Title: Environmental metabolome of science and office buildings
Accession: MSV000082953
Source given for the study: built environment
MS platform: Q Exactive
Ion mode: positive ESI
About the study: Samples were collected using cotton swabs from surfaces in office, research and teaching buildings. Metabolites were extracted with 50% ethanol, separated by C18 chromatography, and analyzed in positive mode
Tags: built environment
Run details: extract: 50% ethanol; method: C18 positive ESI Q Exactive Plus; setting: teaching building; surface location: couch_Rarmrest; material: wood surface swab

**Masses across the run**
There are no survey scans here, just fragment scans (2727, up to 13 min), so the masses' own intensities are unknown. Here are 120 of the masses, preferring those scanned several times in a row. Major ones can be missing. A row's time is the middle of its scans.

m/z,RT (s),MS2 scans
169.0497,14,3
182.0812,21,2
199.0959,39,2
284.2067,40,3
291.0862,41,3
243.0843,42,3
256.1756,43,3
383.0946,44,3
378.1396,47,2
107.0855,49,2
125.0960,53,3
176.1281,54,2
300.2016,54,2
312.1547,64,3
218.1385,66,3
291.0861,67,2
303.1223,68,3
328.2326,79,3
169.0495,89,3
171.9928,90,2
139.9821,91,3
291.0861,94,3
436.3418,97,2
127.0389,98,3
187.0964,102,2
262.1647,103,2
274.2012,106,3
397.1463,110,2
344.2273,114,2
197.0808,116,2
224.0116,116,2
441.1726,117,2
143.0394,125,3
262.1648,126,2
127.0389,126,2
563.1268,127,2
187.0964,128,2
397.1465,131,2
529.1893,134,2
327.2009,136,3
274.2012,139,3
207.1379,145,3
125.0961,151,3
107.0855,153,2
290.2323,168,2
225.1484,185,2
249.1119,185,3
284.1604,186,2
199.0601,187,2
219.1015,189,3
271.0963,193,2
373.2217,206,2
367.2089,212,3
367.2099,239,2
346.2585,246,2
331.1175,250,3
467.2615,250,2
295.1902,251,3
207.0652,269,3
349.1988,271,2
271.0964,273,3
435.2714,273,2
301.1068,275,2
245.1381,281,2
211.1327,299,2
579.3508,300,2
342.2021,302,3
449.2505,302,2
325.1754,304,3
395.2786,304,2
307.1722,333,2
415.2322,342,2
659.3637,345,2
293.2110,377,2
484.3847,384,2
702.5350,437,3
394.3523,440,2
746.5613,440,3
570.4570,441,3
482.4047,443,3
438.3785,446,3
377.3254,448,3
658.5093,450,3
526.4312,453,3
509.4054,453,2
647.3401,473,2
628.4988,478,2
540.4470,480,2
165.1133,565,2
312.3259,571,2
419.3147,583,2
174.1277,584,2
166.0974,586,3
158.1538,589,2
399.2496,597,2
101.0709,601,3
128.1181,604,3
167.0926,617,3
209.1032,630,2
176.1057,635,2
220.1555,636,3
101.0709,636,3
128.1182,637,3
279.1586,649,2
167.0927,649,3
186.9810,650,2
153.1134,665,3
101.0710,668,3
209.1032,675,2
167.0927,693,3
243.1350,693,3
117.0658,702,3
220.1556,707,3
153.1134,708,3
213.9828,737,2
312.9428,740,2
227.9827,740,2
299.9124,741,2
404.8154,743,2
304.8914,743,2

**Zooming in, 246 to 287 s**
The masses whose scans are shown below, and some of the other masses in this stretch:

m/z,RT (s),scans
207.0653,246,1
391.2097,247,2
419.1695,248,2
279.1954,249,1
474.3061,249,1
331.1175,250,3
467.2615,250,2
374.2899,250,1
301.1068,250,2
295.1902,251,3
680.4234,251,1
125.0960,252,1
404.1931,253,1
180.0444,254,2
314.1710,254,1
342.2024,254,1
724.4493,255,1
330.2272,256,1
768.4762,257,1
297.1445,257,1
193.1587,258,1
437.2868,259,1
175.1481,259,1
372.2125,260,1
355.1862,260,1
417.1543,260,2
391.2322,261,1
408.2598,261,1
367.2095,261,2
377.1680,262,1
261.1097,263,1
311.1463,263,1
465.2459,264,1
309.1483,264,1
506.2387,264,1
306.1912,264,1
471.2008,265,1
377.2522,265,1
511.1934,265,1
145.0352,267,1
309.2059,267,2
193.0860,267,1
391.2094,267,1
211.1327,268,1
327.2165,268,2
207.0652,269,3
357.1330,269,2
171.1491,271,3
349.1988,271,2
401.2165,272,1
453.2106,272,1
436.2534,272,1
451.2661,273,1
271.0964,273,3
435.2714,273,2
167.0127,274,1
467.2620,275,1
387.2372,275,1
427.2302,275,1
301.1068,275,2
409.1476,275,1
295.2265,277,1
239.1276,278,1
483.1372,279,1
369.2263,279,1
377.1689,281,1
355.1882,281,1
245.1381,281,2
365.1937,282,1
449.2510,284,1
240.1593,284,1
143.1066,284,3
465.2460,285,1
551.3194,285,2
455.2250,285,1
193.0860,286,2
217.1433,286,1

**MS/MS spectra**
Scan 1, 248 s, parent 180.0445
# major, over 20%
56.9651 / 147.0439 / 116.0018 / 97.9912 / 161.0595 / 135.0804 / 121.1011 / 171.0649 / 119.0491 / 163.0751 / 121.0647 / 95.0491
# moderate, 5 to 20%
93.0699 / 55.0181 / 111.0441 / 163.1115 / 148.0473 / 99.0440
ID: Low-mass fragments fit 55.0181 C3H3O+.

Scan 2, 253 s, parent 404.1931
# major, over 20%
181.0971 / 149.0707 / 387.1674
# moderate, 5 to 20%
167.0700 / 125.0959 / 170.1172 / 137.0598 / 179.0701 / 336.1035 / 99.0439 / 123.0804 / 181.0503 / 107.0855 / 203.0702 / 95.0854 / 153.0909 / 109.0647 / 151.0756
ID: Likely formula C19H25N5O5 ([M+H]+, ion C19H26N5O5+). (p = 0.76).
Candidates for C19H22N4O5 [M+NH4]+, with the chance of each: COC(=O)Nc1cc(NC(=O)Nc2cccc(NC(=O)OC)c2C)ccc1C 14% | COC(=O)Nc1ccc(C)c(NC(=O)Nc2ccc(C)c(NC(=O)OC)c2)c1 11% | COC(=O)Nc1cc(NC(=O)Nc2ccc(C)c(NC(=O)OC)c2)ccc1C 6% | not listed 69%
Peak assignments: 203.0702 C12H11O3+ | 181.0971 C9H13N2O2+ | 179.0701 C10H11O3+ | 170.1172 C9H16NO2+ | 167.0700 C9H11O3+ | 153.0909 C9H13O2+ | 149.0707 C8H9N2O+ | 137.0598 C8H9O2+ | 125.0959 C8H13O+ | 123.0804 C8H11O+ | 109.0647 C7H9O+ | 107.0855 C8H11+ | 99.0439 C5H7O2+ | 95.0854 C7H11+

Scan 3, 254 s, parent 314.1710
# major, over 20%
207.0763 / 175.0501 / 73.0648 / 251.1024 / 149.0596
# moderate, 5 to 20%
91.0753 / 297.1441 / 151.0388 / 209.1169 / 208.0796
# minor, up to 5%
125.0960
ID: Likely formula C14H20N2O5 ([M+NH4]+, ion C14H24N3O5+). Some main peaks are unassigned, so the spectrum may be mixed.

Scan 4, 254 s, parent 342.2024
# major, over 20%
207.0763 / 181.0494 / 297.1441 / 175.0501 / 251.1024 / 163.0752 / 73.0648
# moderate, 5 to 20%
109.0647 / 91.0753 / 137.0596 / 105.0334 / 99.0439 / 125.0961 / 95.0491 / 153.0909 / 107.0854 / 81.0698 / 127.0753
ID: Best ion formula, uncertain: C16H28N3O5+. The call may need more than this one scan. (p = 0.67).
Peak assignments: 297.1441 C14H21N2O5+ loss of C2H7N | 181.0494 C9H9O4+ | 175.0501 C9H7N2O2+ | 163.0752 C10H11O2+ | 153.0909 C9H13O2+ | 137.0596 C8H9O2+ | 127.0753 C7H11O2+ | 125.0961 C8H13O+ | 109.0647 C7H9O+ | 107.0854 C8H11+ | 105.0334 C7H5O+ | 99.0439 C5H7O2+ | 95.0491 C6H7O+ | 91.0753 C4H11O2+ | 81.0698 C6H9+ | 73.0648 C4H9O+

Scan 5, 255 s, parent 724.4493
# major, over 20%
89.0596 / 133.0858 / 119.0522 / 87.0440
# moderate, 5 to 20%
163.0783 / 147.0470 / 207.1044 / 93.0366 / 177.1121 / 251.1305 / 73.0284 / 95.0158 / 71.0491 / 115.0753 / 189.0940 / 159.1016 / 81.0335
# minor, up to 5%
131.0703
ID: Low-mass fragments fit 159.1016 C8H15O3+, 133.0858 C6H13O3+, 115.0753 C6H11O2+, 89.0596 C4H9O2+, 87.0440 C4H7O2+, 81.0335 C5H5O+, 73.0284 C3H5O2+, 71.0491 C4H7O+.

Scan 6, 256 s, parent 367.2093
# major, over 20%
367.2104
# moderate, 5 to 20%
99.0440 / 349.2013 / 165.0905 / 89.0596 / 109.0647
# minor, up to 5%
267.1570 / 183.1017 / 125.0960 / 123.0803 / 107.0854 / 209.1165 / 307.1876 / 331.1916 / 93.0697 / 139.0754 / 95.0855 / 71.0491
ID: Best ion formula, uncertain: C18H32NaO6+. A better scan would help confirm this. (p = 0.75).
Peak assignments: 367.2104 C18H32NaO6+ (precursor) | 307.1876 C16H28NaO4+ loss of C2H4O2 | 267.1570 C13H24NaO4+ | 209.1165 C12H17O3+ | 183.1017 C10H15O3+ | 165.0905 C10H13O2+ | 139.0754 C8H11O2+ | 125.0960 C8H13O+ | 123.0803 C8H11O+ | 109.0647 C7H9O+ | 107.0854 C8H11+ | 99.0440 C5H7O2+ | 95.0855 C7H11+ | 93.0697 C7H9+ | 89.0596 C4H9O2+ | 71.0491 C4H7O+

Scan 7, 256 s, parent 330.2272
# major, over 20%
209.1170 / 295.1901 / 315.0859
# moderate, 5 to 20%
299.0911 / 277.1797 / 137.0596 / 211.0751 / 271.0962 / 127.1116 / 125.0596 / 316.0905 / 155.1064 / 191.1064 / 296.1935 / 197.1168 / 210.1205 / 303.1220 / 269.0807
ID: Likely formula C17H28O5 ([M+NH4]+, ion C17H32NO5+). Some main peaks are unassigned, so the spectrum may be mixed.

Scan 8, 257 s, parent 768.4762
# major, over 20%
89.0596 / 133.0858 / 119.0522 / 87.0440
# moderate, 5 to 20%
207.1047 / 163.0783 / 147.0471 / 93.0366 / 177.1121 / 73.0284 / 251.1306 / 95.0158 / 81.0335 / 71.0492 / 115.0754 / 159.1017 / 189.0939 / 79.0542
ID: Low-mass fragments fit 159.1017 C8H15O3+, 133.0858 C6H13O3+, 115.0754 C6H11O2+, 89.0596 C4H9O2+, 87.0440 C4H7O2+, 81.0335 C5H5O+, 79.0542 C6H7+, 73.0284 C3H5O2+, 71.0492 C4H7O+.

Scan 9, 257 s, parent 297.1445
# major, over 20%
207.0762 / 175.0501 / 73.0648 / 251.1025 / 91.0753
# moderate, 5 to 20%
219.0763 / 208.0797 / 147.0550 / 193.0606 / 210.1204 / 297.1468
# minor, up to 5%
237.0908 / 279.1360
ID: Comes out with scan 3, and together they fit one molecule, C14H20N2O5, as [M+NH4]+ there and [M+H]+ here. The ion is then C14H21N2O5+.
Peak assignments: 297.1468 C14H21N2O5+ (precursor) | 251.1025 C12H15N2O4+ loss of C2H6O | 219.0763 C11H11N2O3+ | 207.0762 C10H11N2O3+ loss of C4H10O2 | 193.0606 C9H9N2O3+ | 147.0550 C8H7N2O+ | 91.0753 C4H11O2+ | 73.0648 C4H9O+

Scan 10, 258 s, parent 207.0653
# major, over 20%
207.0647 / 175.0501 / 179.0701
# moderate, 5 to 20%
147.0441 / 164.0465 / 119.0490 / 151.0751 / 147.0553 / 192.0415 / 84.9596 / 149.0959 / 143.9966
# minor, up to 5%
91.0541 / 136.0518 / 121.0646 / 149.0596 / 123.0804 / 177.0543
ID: Ion formula C11H11O4+; adduct and structure open. (p = 1.00).
Candidates, with the chance of each: Citropten, COc1cc(OC)c2ccc(=O)oc2c1 as [M+H]+ 7% | 6-Hydroxy-7-methoxy-4-methyl-2H-chromen-2-one, COc1cc2oc(=O)cc(C)c2cc1O as [M+H]+ 6% | Scalpturan, COc1ccc2c(c1O)C(=O)C(C)(O)OC2 as [M+H-H2O]+ 4% | not listed 83%
Peak assignments: 207.0647 C11H11O4+ (precursor) | 192.0415 C10H8O4+• | 179.0701 C10H11O3+ loss of CO | 164.0465 C9H8O3+• | 151.0751 C9H11O2+ loss of C2O2 | 149.0596 C9H9O2+ loss of C2H2O2 | 147.0441 C9H7O2+ loss of C2H4O2 | 136.0518 C8H8O2+• | 123.0804 C8H11O+ loss of C3O3 | 121.0646 C8H9O+ loss of C3H2O3 | 119.0490 C8H7O+ loss of C3H4O3 | 91.0541 C7H7+

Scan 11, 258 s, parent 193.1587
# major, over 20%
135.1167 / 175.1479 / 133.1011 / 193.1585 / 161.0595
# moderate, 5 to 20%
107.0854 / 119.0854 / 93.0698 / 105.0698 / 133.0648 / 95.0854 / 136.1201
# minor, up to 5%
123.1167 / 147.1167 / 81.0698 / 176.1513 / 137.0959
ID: Likely formula C13H20O ([M+H]+, ion C13H21O+). (p = 0.80).
Candidates for C13H20O [M+H]+, with the chance of each: Ionone, CC(=O)C=CC1C(C)=CCCC1(C)C 5% | 1-(3-methyl-6-prop-1-en-2-ylcyclohex-2-en-1-yl)propan-2-one, C=C(C)C1CCC(C)=CC1CC(C)=O 5% | pseudoionone, CC(=O)C=CC=C(C)CCC=C(C)C 4% | not listed 86%
Peak assignments: 193.1585 C13H21O+ (precursor) | 175.1479 C13H19+ loss of H2O | 147.1167 C11H15+ loss of C2H6O | 137.0959 C9H13O+ loss of C4H8 | 135.1167 C10H15+ loss of C3H6O | 133.1011 C10H13+ loss of C3H8O | 123.1167 C9H15+ loss of C4H6O | 119.0854 C9H11+ loss of C4H10O | 107.0854 C8H11+ loss of C5H10O | 105.0698 C8H9+ loss of C5H12O | 95.0854 C7H11+ loss of C6H10O | 93.0698 C7H9+ | 81.0698 C6H9+

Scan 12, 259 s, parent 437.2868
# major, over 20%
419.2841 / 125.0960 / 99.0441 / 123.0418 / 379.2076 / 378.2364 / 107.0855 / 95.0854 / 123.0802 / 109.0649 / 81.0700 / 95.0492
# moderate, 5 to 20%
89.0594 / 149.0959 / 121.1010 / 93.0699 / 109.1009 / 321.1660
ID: Low-mass fragments fit 149.0959 C10H13O+, 125.0960 C8H13O+, 123.0802 C8H11O+, 121.1010 C9H13+, 109.1009 C8H13+, 109.0649 C7H9O+, 107.0855 C8H11+, 99.0441 C5H7O2+, 95.0854 C7H11+, 95.0492 C6H7O+, 93.0699 C7H9+, 89.0594 C4H9O2+, 81.0700 C6H9+.

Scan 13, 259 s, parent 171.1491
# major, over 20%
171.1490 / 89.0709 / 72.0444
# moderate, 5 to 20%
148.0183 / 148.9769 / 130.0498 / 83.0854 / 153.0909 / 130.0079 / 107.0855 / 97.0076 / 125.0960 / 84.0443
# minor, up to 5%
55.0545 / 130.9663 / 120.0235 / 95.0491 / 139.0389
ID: [M+H]+ of C9H18N2O; a weak lead is 3-Cyclohexyl-1,1-dimethylurea, CN(C)C(=O)NC1CCCCC1 or something close to it. (p = 0.56).
Candidates for C9H18N2O [M+H]+, with the chance of each: 3-Cyclohexyl-1,1-dimethylurea, CN(C)C(=O)NC1CCCCC1 47% | not listed 53%
Peak assignments: 171.1490 C9H19N2O+ (precursor) | 125.0960 C8H13O+ loss of CH6N2 | 107.0855 C8H11+ | 89.0709 C3H9N2O+ loss of C6H10 | 84.0443 C4H6NO+ loss of C5H13N | 83.0854 C6H11+ loss of C3H8N2O | 72.0444 C3H6NO+ loss of C6H13N | 55.0545 C4H7+

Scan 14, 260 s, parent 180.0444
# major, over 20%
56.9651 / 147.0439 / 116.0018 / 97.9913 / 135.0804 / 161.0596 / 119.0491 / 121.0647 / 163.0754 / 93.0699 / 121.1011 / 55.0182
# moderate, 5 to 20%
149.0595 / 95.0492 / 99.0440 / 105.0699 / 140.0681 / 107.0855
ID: Low-mass fragments fit 105.0699 C8H9+, 55.0182 C3H3O+.

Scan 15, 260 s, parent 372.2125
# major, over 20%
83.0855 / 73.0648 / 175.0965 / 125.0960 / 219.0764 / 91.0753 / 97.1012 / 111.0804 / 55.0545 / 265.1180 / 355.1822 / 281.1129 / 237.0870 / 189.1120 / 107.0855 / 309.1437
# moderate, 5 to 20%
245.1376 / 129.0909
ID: Best ion formula, uncertain: C17H30N3O6+. (p = 0.83).
Peak assignments: 309.1437 C15H21N2O5+ | 245.1376 C12H21O5+ | 189.1120 C9H17O4+ | 175.0965 C8H15O4+ | 129.0909 C7H13O2+ | 125.0960 C8H13O+ | 111.0804 C7H11O+ | 107.0855 C8H11+ | 97.1012 C7H13+ | 91.0753 C4H11O2+ | 83.0855 C6H11+ | 73.0648 C4H9O+ | 55.0545 C4H7+

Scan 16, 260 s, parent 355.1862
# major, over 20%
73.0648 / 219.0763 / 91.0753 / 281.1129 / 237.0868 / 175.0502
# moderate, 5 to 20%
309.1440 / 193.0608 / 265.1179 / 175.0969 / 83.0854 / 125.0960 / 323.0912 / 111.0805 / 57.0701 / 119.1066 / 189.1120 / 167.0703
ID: Likely CCOCCOC(=O)Nc1ccc(C)c(NC(=O)OCCOCC)c1 (C17H26N2O6, [M+H]+). (p = 0.71).
Candidates for C17H26N2O6 [M+H]+, with the chance of each: CCOCCOC(=O)Nc1ccc(C)c(NC(=O)OCCOCC)c1 71% | not listed 29%
Peak assignments: 309.1440 C15H21N2O5+ loss of C2H6O | 281.1129 C13H17N2O5+ loss of C4H10O | 265.1179 C13H17N2O4+ loss of C4H10O2 | 237.0868 C11H13N2O4+ | 193.0608 C9H9N2O3+ | 189.1120 C9H17O4+ | 175.0969 C8H15O4+ | 175.0502 C9H7N2O2+ | 167.0703 C9H11O3+ | 125.0960 C8H13O+ | 119.1066 C6H15O2+ | 111.0805 C7H11O+ | 91.0753 C4H11O2+ from *OCCOCC | 83.0854 C6H11+ | 73.0648 C4H9O+ from *CCOCC | 57.0701 C4H9+

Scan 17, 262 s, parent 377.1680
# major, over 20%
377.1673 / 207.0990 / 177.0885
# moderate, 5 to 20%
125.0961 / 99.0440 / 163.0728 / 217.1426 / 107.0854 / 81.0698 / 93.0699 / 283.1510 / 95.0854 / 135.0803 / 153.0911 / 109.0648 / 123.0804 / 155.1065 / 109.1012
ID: Appears at about the same time as scan 16, and the two masses fit one molecule, C17H26N2O6, as [M+H]+ there and [M+Na]+ here. The ion is then C17H26N2NaO6+.
Peak assignments: 377.1673 C17H26N2NaO6+ (precursor) | 283.1510 C13H24NaO5+ loss of C4H2N2O | 217.1426 C11H21O4+ | 207.0990 C10H16NaO3+ | 177.0885 C9H14NaO2+ | 163.0728 C8H12NaO2+ | 155.1065 C9H15O2+ | 153.0911 C9H13O2+ | 135.0803 C9H11O+ | 125.0961 C8H13O+ | 123.0804 C8H11O+ | 109.1012 C8H13+ | 109.0648 C7H9O+ | 107.0854 C8H11+ | 99.0440 C5H7O2+ | 95.0854 C7H11+ | 93.0699 C7H9+ | 81.0698 C6H9+

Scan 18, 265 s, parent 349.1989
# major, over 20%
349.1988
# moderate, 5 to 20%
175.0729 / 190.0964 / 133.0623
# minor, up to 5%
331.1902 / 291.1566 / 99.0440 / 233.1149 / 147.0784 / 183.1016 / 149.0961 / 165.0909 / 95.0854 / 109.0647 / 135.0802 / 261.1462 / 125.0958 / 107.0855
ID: Best ion formula, uncertain: C18H30NaO5+. (p = 0.56).
Peak assignments: 349.1988 C18H30NaO5+ (precursor) | 291.1566 C15H24NaO4+ loss of C3H6O | 261.1462 C14H22NaO3+ loss of C4H8O2 | 233.1149 C12H18NaO3+ | 183.1016 C10H15O3+ | 175.0729 C9H12NaO2+ | 165.0909 C10H13O2+ | 149.0961 C10H13O+ | 147.0784 C8H12NaO+ | 135.0802 C9H11O+ | 133.0623 C7H10NaO+ | 125.0958 C8H13O+ | 109.0647 C7H9O+ | 107.0855 C8H11+ | 99.0440 C5H7O2+ | 95.0854 C7H11+

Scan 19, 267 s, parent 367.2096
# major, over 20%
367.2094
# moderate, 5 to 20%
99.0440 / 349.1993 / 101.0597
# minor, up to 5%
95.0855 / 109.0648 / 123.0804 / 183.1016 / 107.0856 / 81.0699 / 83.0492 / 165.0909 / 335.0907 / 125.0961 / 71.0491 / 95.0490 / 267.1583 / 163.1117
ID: Best ion formula, uncertain: C20H31O6+. (p = 0.67).
Peak assignments: 367.2094 C20H31O6+ (precursor) | 267.1583 C15H23O4+ | 183.1016 C10H15O3+ | 165.0909 C10H13O2+ | 163.1117 C11H15O+ | 125.0961 C8H13O+ | 123.0804 C8H11O+ | 109.0648 C7H9O+ | 107.0856 C8H11+ | 101.0597 C5H9O2+ | 99.0440 C5H7O2+ | 95.0855 C7H11+ | 95.0490 C6H7O+ | 83.0492 C5H7O+ | 81.0699 C6H9+ | 71.0491 C4H7O+

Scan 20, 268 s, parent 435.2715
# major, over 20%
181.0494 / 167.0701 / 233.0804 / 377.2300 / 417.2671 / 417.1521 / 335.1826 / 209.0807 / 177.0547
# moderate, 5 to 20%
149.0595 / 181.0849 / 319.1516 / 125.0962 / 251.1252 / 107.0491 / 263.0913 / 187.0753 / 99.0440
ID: Low-mass fragments fit 125.0962 C8H13O+, 107.0491 C7H7O+, 99.0440 C5H7O2+.

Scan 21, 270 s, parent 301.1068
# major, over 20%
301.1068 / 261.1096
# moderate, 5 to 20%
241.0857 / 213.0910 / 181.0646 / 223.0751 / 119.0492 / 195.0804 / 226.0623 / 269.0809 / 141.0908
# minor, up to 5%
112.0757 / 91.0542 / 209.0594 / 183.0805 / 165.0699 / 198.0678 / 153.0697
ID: Ion formula C17H17O5+; adduct and structure open.

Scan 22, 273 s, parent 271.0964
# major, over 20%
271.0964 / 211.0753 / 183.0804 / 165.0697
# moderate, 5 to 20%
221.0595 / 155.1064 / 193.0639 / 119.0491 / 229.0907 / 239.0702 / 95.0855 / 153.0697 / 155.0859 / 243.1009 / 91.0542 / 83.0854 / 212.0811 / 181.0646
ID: [M+H]+ of C16H14O4; a weak lead is COc1cc(C=Cc2ccc(O)c(C=O)c2)ccc1O or something close to it. (p = 0.50). Class: Stilbenes.
Candidates for C16H14O4 [M+H]+, with the chance of each: COc1cc(C=Cc2ccc(O)c(C=O)c2)ccc1O 12% | COc1cc(C=Cc2ccc(O)cc2)cc(C=O)c1O (in silico) 5% | not listed 83%
Peak assignments: 271.0964 C16H15O4+ (precursor) | 243.1009 C15H15O3+ loss of CO | 239.0702 C15H11O3+ loss of CH4O | 221.0595 C15H9O2+ | 211.0753 C14H11O2+ loss of C2H4O2 | 193.0639 C14H9O+ loss of C2H6O3 | 183.0804 C13H11O+ loss of C3H4O3 | 181.0646 C13H9O+ loss of C3H6O3 | 165.0697 C13H9+ | 155.0859 C12H11+ | 153.0697 C12H9+ | 119.0491 C8H7O+ | 91.0542 C7H7+

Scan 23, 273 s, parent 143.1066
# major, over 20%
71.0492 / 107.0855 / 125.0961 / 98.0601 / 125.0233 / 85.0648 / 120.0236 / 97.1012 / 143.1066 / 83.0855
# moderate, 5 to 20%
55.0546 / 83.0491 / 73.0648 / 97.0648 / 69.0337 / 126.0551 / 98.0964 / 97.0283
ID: Likely formula C8H14O2 ([M+H]+, ion C8H15O2+). (p = 0.85).
Peak assignments: 143.1066 C8H15O2+ (precursor) | 125.0961 C8H13O+ loss of H2O | 107.0855 C8H11+ loss of 2 H2O | 97.1012 C7H13+ loss of CH2O2 | 97.0648 C6H9O+ loss of C2H6O | 85.0648 C5H9O+ loss of C3H6O | 83.0855 C6H11+ loss of C2H4O2 | 83.0491 C5H7O+ loss of C3H8O | 73.0648 C4H9O+ loss of C4H6O | 71.0492 C4H7O+ loss of C4H8O | 69.0337 C4H5O+ loss of C4H10O | 55.0546 C4H7+ loss of C4H8O2

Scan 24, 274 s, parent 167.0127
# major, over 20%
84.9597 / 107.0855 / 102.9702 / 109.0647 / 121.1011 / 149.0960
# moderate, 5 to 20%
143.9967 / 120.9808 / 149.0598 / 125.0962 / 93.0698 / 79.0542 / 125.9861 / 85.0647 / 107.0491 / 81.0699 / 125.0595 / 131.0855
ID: Reads as inorganic or metal-containing ion. A better scan would help confirm this. (p = 0.78)

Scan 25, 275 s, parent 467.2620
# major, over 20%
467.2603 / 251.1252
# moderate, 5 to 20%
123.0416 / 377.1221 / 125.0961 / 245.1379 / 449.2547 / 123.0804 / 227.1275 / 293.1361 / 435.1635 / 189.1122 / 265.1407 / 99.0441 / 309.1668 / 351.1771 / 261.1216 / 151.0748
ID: Best ion formula, uncertain: C23H40NaO8+. The call may need more than this one scan. (p = 0.60).
Peak assignments: 467.2603 C23H40NaO8+ (precursor) | 351.1771 C17H28NaO6+ | 309.1668 C15H26NaO5+ | 293.1361 C14H22NaO5+ | 265.1407 C13H22NaO4+ | 251.1252 C12H20NaO4+ | 245.1379 C12H21O5+ | 227.1275 C12H19O4+ | 189.1122 C9H17O4+ | 151.0748 C9H11O2+ | 125.0961 C8H13O+ | 123.0804 C8H11O+ | 123.0416 C5H8NaO2+ | 99.0441 C5H7O2+

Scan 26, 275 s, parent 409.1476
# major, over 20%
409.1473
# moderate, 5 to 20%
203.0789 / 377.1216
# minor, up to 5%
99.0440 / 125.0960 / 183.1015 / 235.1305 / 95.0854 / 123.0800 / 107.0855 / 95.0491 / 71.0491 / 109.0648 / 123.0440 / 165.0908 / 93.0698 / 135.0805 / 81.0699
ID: Mass differences fit CH4O to 377.1216. Low-mass fragments fit 135.0805 C9H11O+, 125.0960 C8H13O+, 123.0800 C8H11O+, 123.0440 C7H7O2+, 109.0648 C7H9O+, 107.0855 C8H11+, 99.0440 C5H7O2+, 95.0854 C7H11+, 95.0491 C6H7O+, 93.0698 C7H9+, 81.0699 C6H9+, 71.0491 C4H7O+.

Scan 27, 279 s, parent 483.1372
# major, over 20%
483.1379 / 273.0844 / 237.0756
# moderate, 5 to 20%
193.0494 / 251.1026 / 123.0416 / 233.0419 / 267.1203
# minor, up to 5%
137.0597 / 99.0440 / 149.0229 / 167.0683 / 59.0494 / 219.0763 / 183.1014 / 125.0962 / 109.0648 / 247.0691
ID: Tentative formulas, best first: C22H24N2NaO9+ 0.24. Low-mass fragments fit 137.0597 C8H9O2+, 125.0962 C8H13O+, 109.0648 C7H9O+, 99.0440 C5H7O2+, 59.0494 C3H7O+.

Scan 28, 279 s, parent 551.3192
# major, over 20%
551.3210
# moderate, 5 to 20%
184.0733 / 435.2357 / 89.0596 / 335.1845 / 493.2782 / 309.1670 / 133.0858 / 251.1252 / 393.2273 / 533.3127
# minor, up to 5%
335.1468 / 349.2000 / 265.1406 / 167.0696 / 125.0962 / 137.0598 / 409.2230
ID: Low-mass fragments fit 137.0598 C8H9O2+, 133.0858 C6H13O3+, 125.0962 C8H13O+, 89.0596 C4H9O2+.

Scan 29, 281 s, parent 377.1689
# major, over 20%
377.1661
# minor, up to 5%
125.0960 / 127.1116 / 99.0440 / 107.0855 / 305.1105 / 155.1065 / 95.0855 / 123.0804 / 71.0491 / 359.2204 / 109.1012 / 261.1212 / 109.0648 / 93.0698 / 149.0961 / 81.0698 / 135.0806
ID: Low-mass fragments fit 155.1065 C9H15O2+, 149.0961 C10H13O+, 135.0806 C9H11O+, 127.1116 C8H15O+, 125.0960 C8H13O+, 123.0804 C8H11O+, 109.1012 C8H13+, 109.0648 C7H9O+, 107.0855 C8H11+, 99.0440 C5H7O2+, 95.0855 C7H11+, 93.0698 C7H9+, 81.0698 C6H9+, 71.0491 C4H7O+.

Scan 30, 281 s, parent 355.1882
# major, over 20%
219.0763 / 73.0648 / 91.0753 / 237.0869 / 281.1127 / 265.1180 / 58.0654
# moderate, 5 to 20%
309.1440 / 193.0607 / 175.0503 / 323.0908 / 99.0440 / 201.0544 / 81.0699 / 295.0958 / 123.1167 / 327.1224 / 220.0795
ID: Best ion formula, uncertain: C20H28NaO4+. This ion alone may not settle the call.

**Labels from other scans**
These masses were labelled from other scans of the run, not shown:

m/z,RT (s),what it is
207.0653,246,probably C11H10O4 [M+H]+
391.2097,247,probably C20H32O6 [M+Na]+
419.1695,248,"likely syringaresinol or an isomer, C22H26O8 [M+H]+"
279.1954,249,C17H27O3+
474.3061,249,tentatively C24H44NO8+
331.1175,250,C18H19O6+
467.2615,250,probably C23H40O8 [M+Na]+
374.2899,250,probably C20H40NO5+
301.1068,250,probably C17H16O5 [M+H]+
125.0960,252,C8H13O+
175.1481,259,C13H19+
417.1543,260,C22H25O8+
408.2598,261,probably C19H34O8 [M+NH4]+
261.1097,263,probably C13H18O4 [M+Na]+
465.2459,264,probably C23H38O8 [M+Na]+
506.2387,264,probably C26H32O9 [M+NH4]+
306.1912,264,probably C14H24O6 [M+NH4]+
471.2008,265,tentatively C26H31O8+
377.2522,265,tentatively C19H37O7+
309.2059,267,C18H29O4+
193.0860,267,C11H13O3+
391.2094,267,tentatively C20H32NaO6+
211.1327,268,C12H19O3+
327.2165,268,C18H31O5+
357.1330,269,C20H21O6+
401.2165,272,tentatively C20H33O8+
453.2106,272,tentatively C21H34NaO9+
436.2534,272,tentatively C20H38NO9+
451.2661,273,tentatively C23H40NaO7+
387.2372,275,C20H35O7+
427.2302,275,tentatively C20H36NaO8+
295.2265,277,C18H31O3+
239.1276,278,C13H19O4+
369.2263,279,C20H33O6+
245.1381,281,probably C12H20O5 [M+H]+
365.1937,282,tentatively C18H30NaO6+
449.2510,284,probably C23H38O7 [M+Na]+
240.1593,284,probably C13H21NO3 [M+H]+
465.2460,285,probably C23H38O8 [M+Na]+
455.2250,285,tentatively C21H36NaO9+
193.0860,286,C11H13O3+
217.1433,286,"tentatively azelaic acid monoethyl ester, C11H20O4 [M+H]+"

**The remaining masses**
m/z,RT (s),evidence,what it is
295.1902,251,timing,probably [M+H-H2O]+ of the molecule that gives 330.2272 (C17H28O5)
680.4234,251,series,"probably an ethoxylated polymer, in a series with steps of C2H4O"
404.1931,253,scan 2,probably C19H25N5O5 [M+H]+
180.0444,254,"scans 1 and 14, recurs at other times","unlabelled (perhaps background, or a peak's tail)"
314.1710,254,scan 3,probably C14H20N2O5 [M+NH4]+ (the spectrum may be mixed)
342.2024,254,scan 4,tentatively C16H28N3O5+
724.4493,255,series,"probably an ethoxylated polymer, in a series with steps of C2H4O"
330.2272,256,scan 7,probably C17H28O5 [M+NH4]+ (the spectrum may be mixed)
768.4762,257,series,"probably an ethoxylated polymer, in a series with steps of C2H4O"
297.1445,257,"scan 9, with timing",probably [M+H]+ of the molecule that gives 314.1710 (C14H20N2O5)
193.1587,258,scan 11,probably C13H20O [M+H]+
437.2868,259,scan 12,unlabelled
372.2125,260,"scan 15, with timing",probably [M+NH4]+ of the molecule that gives 355.1862 (likely CCOCCOC(=O)Nc1ccc(C)c(NC(=O)OCCOCC)c1)
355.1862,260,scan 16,"likely CCOCCOC(=O)Nc1ccc(C)c(NC(=O)OCCOCC)c1, C17H26N2O6 [M+H]+"
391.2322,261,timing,probably [M+H]+ of the molecule that gives 408.2598 (C19H34O8)
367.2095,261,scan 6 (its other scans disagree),tentatively C18H32NaO6+
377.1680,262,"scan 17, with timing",probably [M+Na]+ of the molecule that gives 355.1862 (likely CCOCCOC(=O)Nc1ccc(C)c(NC(=O)OCCOCC)c1)
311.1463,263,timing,probably [M+Na]+ of the molecule that gives 306.1912 (C14H24O6)
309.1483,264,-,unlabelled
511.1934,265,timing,probably [M+Na]+ of the molecule that gives 506.2387 (C26H32O9)
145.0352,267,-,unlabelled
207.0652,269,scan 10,C11H11O4+
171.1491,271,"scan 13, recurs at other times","tentatively 3-Cyclohexyl-1,1-dimethylurea or an isomer, C9H18N2O [M+H]+ (perhaps background, or a peak's tail)"
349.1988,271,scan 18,tentatively C18H30NaO5+
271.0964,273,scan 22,"tentatively COc1cc(C=Cc2ccc(O)c(C=O)c2)ccc1O or an isomer, C16H14O4 [M+H]+"
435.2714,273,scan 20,unlabelled
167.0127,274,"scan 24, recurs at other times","probably an inorganic or metal-containing ion (perhaps background, or a peak's tail)"
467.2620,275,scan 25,tentatively C23H40NaO8+
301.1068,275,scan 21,probably C17H17O5+
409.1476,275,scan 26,unlabelled
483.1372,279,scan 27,unlabelled
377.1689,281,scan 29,unlabelled
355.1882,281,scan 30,tentatively C20H28NaO4+
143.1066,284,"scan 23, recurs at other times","probably C8H14O2 [M+H]+ (perhaps background, or a peak's tail)"
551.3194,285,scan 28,unlabelled

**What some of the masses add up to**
- At 254 s, 2 masses probably come from one molecule, C14H20N2O5: 314.1710 [M+NH4]+ and 297.1445 [M+H]+.
- At 256 s, 2 masses probably come from one molecule, C17H28O5: 330.2272 [M+NH4]+ and 295.1902 [M+H-H2O]+.
- At 260 s, 3 masses probably come from one molecule, likely CCOCCOC(=O)Nc1ccc(C)c(NC(=O)OCCOCC)c1 (C17H26N2O6): 355.1862 [M+H]+, 377.1680 [M+Na]+ and 372.2125 [M+NH4]+.
- At 261 s, 2 masses probably come from one molecule, C19H34O8: 408.2598 [M+NH4]+ and 391.2322 [M+H]+.
- At 264 s, 2 masses probably come from one molecule, C26H32O9: 506.2387 [M+NH4]+ and 511.1934 [M+Na]+.
- At 264 s, 2 masses probably come from one molecule, C14H24O6: 306.1912 [M+NH4]+ and 311.1463 [M+Na]+.